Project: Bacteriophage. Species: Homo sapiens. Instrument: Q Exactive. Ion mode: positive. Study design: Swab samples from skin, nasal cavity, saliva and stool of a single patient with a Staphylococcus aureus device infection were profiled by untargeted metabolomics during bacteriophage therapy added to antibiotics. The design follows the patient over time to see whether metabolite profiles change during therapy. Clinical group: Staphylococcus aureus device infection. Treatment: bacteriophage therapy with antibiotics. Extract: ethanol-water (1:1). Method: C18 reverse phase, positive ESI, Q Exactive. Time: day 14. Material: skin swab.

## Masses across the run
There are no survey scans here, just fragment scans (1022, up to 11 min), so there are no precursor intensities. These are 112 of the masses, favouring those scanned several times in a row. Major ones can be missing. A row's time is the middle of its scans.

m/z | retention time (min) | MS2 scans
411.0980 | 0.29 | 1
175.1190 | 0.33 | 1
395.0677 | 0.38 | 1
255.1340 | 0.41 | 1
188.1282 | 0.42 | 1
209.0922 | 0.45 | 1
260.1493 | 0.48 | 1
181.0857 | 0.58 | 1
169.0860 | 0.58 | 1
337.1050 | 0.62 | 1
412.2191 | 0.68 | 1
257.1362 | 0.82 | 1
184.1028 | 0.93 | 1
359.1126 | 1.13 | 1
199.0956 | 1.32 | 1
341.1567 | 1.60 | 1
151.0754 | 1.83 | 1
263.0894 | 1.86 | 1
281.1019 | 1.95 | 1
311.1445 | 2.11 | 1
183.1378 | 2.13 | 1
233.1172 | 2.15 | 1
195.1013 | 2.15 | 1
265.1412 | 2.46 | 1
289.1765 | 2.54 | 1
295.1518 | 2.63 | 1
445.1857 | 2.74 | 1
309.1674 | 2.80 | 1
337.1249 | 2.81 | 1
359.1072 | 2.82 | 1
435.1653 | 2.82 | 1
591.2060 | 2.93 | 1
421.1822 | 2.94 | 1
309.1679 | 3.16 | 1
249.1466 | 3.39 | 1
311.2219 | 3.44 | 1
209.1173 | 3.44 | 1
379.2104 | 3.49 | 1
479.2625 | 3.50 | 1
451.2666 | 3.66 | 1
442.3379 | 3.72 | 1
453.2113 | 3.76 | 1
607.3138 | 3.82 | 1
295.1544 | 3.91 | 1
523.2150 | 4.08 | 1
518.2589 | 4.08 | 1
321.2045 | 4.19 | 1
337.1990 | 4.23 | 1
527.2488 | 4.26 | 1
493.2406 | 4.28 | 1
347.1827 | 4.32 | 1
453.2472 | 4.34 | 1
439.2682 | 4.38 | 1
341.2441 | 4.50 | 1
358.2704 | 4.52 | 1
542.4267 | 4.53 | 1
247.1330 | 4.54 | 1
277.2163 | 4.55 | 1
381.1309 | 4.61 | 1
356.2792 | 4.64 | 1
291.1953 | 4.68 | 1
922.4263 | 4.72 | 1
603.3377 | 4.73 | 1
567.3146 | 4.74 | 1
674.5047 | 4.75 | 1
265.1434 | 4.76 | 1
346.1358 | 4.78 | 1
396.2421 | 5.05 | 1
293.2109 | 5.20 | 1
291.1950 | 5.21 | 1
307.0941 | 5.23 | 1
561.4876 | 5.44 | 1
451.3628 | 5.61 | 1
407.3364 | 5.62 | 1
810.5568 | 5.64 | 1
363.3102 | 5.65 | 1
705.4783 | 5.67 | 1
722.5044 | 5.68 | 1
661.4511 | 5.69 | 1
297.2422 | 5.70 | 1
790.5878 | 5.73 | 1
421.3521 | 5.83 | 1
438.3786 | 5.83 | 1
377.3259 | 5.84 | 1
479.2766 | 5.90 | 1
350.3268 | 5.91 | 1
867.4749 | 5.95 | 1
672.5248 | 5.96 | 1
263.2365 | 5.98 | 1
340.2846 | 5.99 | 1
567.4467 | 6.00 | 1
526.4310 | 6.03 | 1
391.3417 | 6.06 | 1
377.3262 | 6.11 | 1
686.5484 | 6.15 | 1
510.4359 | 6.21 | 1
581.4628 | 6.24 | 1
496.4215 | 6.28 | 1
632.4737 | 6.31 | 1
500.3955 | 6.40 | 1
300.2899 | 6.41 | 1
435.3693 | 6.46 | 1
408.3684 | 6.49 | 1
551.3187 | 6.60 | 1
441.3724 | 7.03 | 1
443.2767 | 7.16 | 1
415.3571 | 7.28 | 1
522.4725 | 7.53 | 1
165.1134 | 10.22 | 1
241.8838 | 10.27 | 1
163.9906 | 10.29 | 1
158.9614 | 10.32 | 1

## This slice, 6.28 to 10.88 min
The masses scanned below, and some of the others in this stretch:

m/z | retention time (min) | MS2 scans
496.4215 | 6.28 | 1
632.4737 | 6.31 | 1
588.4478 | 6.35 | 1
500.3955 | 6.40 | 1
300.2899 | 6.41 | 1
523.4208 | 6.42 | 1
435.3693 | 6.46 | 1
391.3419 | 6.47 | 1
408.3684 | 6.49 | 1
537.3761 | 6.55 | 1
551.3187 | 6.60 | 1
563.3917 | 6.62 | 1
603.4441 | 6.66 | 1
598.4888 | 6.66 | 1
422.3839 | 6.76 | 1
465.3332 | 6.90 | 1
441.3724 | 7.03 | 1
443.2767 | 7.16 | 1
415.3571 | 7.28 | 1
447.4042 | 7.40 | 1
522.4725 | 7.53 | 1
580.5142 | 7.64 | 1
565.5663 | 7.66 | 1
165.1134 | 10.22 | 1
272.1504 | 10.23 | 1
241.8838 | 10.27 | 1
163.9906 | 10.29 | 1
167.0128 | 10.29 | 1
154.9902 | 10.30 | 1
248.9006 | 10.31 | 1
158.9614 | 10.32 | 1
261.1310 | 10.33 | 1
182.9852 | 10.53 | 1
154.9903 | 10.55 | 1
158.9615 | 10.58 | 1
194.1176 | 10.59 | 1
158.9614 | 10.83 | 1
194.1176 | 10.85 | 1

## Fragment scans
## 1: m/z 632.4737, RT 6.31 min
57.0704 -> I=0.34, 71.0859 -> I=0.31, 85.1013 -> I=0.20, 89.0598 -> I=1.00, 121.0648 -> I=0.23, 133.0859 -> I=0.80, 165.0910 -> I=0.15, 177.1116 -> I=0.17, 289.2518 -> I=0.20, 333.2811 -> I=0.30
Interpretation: Ion C34H66NO9+, likely [M+NH4]+ of C34H62O9; structure open. Estimated probability 0.96.
Peak formulas, by exact mass: 289.2518: C20H33O+; 165.0910: C10H13O2+; 121.0648: C8H9O+; 85.1013: C6H13+; 71.0859: C5H11+; 57.0704: C4H9+

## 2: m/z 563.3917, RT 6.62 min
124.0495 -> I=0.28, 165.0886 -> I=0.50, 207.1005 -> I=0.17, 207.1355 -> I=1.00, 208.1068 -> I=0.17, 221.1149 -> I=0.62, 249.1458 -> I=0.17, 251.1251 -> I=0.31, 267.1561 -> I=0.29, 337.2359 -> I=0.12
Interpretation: Tentative composition C28H55N2O9+. This ion alone may not settle the call.

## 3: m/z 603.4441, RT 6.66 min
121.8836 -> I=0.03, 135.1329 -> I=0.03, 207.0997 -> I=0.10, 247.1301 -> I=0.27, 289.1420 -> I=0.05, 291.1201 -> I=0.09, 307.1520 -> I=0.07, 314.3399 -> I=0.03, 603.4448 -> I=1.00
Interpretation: Ion C31H64NaO9+, likely [M+Na]+ of C31H64O9; structure open. Estimated probability 0.92. Likely class: Organooxygen compounds. This ion alone may not settle the call.

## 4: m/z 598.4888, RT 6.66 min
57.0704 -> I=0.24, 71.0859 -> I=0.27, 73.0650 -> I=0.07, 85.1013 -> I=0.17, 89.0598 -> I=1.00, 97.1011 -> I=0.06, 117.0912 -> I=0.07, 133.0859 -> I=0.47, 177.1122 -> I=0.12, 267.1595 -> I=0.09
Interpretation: Appears at about the same time as scan 3, and the two masses fit one molecule, C31H64O9, as [M+Na]+ there and [M+NH4]+ here. Tentatively CCCCCCCCCCCCCCCOCCOCCOCCOCCOCCOCCOCCOCCO or a related isomer (C31H64O9, [M+NH4]+). Estimated probability 0.64.
Peak formulas, by exact mass: 267.1595: C15H23O4+; 117.0912: C6H13O2+; 97.1011: C7H13+; 85.1013: C6H13+; 73.0650: C4H9O+; 71.0859: C5H11+; 57.0704: C4H9+

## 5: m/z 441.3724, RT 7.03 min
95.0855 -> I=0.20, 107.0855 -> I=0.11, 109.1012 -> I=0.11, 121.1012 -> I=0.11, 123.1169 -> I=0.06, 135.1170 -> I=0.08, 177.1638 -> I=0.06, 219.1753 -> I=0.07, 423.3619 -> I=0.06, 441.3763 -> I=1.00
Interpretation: Tentative: 11-oxo-alpha-amyrin (C30H48O2, [M+H]+), CC1CCC2(C)CCC3(C)C(=CC(=O)C4C5(C)CCC(O)C(C)(C)C5CCC43C)C2C1C, or a close isomer.
Peak formulas, by exact mass: 441.3763: precursor; 423.3619: C30H47O+ loss of H2O; 177.1638: C13H21+; 135.1170: C10H15+; 123.1169: C9H15+; 121.1012: C9H13+; 109.1012: C8H13+; 107.0855: C8H11+; 95.0855: C7H11+

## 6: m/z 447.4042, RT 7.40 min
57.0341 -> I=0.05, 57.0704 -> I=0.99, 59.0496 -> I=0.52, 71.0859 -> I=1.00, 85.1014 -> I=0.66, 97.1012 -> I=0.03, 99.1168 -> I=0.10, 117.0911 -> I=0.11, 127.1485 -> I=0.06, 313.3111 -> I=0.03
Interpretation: Ion C26H55O5+, likely [M+H]+ of C26H54O5; structure open. Estimated probability 0.96.
Peak formulas, by exact mass: 127.1485: C9H19+; 117.0911: C6H13O2+; 99.1168: C7H15+; 85.1014: C6H13+; 71.0859: C5H11+; 59.0496: C3H7O+; 57.0704: C4H9+; 57.0341: C3H5O+
Candidates for C26H54O5 [M+H]+, with the chance of each: CCCCCCCCCCCCCCOCC(C)OCC(C)OCC(C)OCC(C)O (in silico), p=0.16; 2-[2-[2-(2-octadecoxyethoxy)ethoxy]ethoxy]ethanol, CCCCCCCCCCCCCCCCCCOCCOCCOCCOCCO, p=0.05; none of these, p=0.79

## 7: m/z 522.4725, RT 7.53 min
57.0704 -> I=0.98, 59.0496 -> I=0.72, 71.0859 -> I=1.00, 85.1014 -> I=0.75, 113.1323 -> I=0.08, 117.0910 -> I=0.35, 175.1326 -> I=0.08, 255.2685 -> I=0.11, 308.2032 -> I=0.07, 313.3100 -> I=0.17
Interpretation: Ion C29H64NO6+, likely [M+NH4]+ of C29H60O6; structure open. Estimated probability 0.94.
Peak formulas, by exact mass: 255.2685: C17H35O+; 175.1326: C9H19O3+; 117.0910: C6H13O2+; 113.1323: C8H17+; 85.1014: C6H13+; 71.0859: C5H11+; 59.0496: C3H7O+; 57.0704: C4H9+
Candidates for C29H60O6 [M+NH4]+, with the chance of each: CCCCCCCCCCCCCCOCC(C)OCC(C)OCC(C)OCC(C)OCC(C)O (in silico), p=0.15; none of these, p=0.85

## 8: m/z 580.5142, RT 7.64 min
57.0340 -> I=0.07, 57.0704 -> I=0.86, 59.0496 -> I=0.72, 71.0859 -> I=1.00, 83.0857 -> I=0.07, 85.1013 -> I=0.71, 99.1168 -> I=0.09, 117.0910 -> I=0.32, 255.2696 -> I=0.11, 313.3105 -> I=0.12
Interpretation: Ion C32H70NO7+, likely [M+NH4]+ of C32H66O7; structure open. Estimated probability 0.95.
Peak formulas, by exact mass: 313.3105: C20H41O2+; 117.0910: C6H13O2+; 99.1168: C7H15+; 85.1013: C6H13+; 83.0857: C6H11+; 71.0859: C5H11+; 59.0496: C3H7O+; 57.0704: C4H9+; 57.0340: C3H5O+
Candidates for C32H66O7 [M+NH4]+, with the chance of each: CCCCCCCCCCCCCCOCC(C)OCC(C)OCC(C)OCC(C)OCC(C)OCC(C)O (in silico), p=0.20; none of these, p=0.80

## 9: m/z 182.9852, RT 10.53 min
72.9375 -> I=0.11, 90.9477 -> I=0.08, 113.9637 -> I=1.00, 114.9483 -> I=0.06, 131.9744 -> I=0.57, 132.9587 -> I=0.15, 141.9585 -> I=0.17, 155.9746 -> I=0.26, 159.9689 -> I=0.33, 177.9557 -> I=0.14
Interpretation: Reads as inorganic or metal-containing ion. Estimated probability 0.80.

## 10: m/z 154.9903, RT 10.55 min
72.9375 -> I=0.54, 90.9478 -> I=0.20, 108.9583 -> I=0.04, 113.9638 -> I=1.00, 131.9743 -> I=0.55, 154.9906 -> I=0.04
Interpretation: Reads as inorganic or metal-containing ion. Estimated probability 0.80.

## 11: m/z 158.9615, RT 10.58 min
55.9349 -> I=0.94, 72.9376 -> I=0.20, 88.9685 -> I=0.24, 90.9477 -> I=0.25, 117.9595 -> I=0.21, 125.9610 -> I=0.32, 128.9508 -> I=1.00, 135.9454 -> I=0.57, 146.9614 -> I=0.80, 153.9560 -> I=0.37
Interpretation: Reads as salt cluster ion. Estimated probability 0.80.

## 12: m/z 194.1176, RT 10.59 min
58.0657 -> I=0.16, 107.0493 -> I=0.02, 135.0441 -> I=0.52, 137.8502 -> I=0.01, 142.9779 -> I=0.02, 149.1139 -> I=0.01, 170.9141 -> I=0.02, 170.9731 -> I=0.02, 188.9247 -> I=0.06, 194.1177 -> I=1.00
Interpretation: Tentatively (4-carboxyphenyl)methyl-trimethylazanium, C[N+](C)(C)Cc1ccc(C(=O)O)cc1 or a related isomer (C11H16NO2, [M]+). Estimated probability 0.52.
Peak formulas, by exact mass: 194.1177: precursor; 135.0441: C8H7O2+ loss of C3H9N; 58.0657: C3H8N+ loss of C8H8O2
Candidates for C11H16NO2 [M]+, with the chance of each: (4-carboxyphenyl)methyl-trimethylazanium, C[N+](C)(C)Cc1ccc(C(=O)O)cc1, p=0.34; (3-carboxyphenyl)methyl-trimethylazanium, C[N+](C)(C)Cc1cccc(C(=O)O)c1, p=0.06; none of these, p=0.60

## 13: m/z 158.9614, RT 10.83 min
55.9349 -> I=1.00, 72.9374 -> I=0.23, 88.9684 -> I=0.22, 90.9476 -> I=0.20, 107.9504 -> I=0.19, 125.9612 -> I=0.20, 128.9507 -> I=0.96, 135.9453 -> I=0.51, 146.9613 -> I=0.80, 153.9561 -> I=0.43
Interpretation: Reads as salt cluster ion. Estimated probability 0.80.

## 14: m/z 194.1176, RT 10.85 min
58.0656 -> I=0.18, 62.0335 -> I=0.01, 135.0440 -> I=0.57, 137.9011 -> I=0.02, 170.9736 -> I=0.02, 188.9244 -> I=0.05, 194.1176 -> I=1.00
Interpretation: Tentatively (4-carboxyphenyl)methyl-trimethylazanium, C[N+](C)(C)Cc1ccc(C(=O)O)cc1 or a related isomer (C11H16NO2, [M]+). Estimated probability 0.52.
Peak formulas, by exact mass: 194.1176: precursor; 135.0440: C8H7O2+ loss of C3H9N; 58.0656: C3H8N+ loss of C8H8O2
Candidates for C11H16NO2 [M]+, with the chance of each: (4-carboxyphenyl)methyl-trimethylazanium, C[N+](C)(C)Cc1ccc(C(=O)O)cc1, p=0.34; (3-carboxyphenyl)methyl-trimethylazanium, C[N+](C)(C)Cc1cccc(C(=O)O)c1, p=0.06; none of these, p=0.60

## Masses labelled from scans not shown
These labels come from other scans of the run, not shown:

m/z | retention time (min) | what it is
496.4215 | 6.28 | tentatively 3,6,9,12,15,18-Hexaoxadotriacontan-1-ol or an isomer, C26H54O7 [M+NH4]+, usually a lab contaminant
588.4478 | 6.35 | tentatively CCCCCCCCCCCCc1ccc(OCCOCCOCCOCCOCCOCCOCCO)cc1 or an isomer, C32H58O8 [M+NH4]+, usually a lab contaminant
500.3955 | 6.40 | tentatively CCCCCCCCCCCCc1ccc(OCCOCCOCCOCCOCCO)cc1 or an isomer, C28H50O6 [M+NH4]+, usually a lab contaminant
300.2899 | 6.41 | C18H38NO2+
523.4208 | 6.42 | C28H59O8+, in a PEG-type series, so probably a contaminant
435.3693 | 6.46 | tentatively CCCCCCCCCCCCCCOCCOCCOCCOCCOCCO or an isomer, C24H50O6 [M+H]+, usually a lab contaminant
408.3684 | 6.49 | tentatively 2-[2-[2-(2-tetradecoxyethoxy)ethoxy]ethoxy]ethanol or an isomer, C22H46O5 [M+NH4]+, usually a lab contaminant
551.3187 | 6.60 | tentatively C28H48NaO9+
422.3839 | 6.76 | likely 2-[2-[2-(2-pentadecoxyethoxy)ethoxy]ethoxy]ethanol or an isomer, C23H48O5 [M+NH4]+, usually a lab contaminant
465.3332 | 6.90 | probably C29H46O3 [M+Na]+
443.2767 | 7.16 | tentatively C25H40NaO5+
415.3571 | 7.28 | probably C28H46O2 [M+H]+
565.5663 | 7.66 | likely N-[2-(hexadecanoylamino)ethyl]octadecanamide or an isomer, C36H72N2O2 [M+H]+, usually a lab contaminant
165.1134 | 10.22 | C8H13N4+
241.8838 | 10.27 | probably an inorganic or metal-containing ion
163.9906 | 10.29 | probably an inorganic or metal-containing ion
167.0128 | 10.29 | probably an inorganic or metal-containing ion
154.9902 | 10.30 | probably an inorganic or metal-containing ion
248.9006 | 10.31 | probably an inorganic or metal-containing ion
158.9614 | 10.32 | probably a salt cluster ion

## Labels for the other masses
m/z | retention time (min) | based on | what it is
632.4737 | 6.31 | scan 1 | probably C34H62O9 [M+NH4]+
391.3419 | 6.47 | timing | probably [M+H]+ of the molecule that gives 408.3684 (C22H46O5), usually a lab contaminant
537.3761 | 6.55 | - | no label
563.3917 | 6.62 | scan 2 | tentatively C28H55N2O9+
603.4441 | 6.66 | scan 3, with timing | probably [M+Na]+ of the molecule that gives 598.4888 (tentatively CCCCCCCCCCCCCCCOCCOCCOCCOCCOCCOCCOCCOCCO or an isomer), usually a lab contaminant
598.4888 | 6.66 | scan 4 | tentatively CCCCCCCCCCCCCCCOCCOCCOCCOCCOCCOCCOCCOCCO or an isomer, C31H64O9 [M+NH4]+, usually a lab contaminant
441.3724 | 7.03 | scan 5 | tentatively 11-oxo-alpha-amyrin or an isomer, C30H48O2 [M+H]+
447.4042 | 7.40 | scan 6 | probably C26H54O5 [M+H]+
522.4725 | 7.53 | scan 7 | probably C29H60O6 [M+NH4]+
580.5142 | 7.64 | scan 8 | probably C32H66O7 [M+NH4]+
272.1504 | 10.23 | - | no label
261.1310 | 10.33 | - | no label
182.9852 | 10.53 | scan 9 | probably an inorganic or metal-containing ion
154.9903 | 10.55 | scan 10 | probably an inorganic or metal-containing ion
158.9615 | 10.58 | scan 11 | probably a salt cluster ion
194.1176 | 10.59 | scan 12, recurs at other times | tentatively (4-carboxyphenyl)methyl-trimethylazanium or an isomer, C11H16NO2 [M]+, usually a lab contaminant (perhaps background, or a peak's tail)
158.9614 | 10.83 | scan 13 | probably a salt cluster ion
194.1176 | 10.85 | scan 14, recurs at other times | tentatively (4-carboxyphenyl)methyl-trimethylazanium or an isomer, C11H16NO2 [M]+, usually a lab contaminant (perhaps background, or a peak's tail)

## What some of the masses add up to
- At 6.49 min, 2 masses probably come from one molecule, tentatively 2-[2-[2-(2-tetradecoxyethoxy)ethoxy]ethoxy]ethanol or an isomer (C22H46O5), usually a lab contaminant: 408.3684 [M+NH4]+ and 391.3419 [M+H]+.
- At 6.66 min, 2 masses probably come from one molecule, tentatively CCCCCCCCCCCCCCCOCCOCCOCCOCCOCCOCCOCCOCCO or an isomer (C31H64O9), usually a lab contaminant: 598.4888 [M+NH4]+ and 603.4441 [M+Na]+.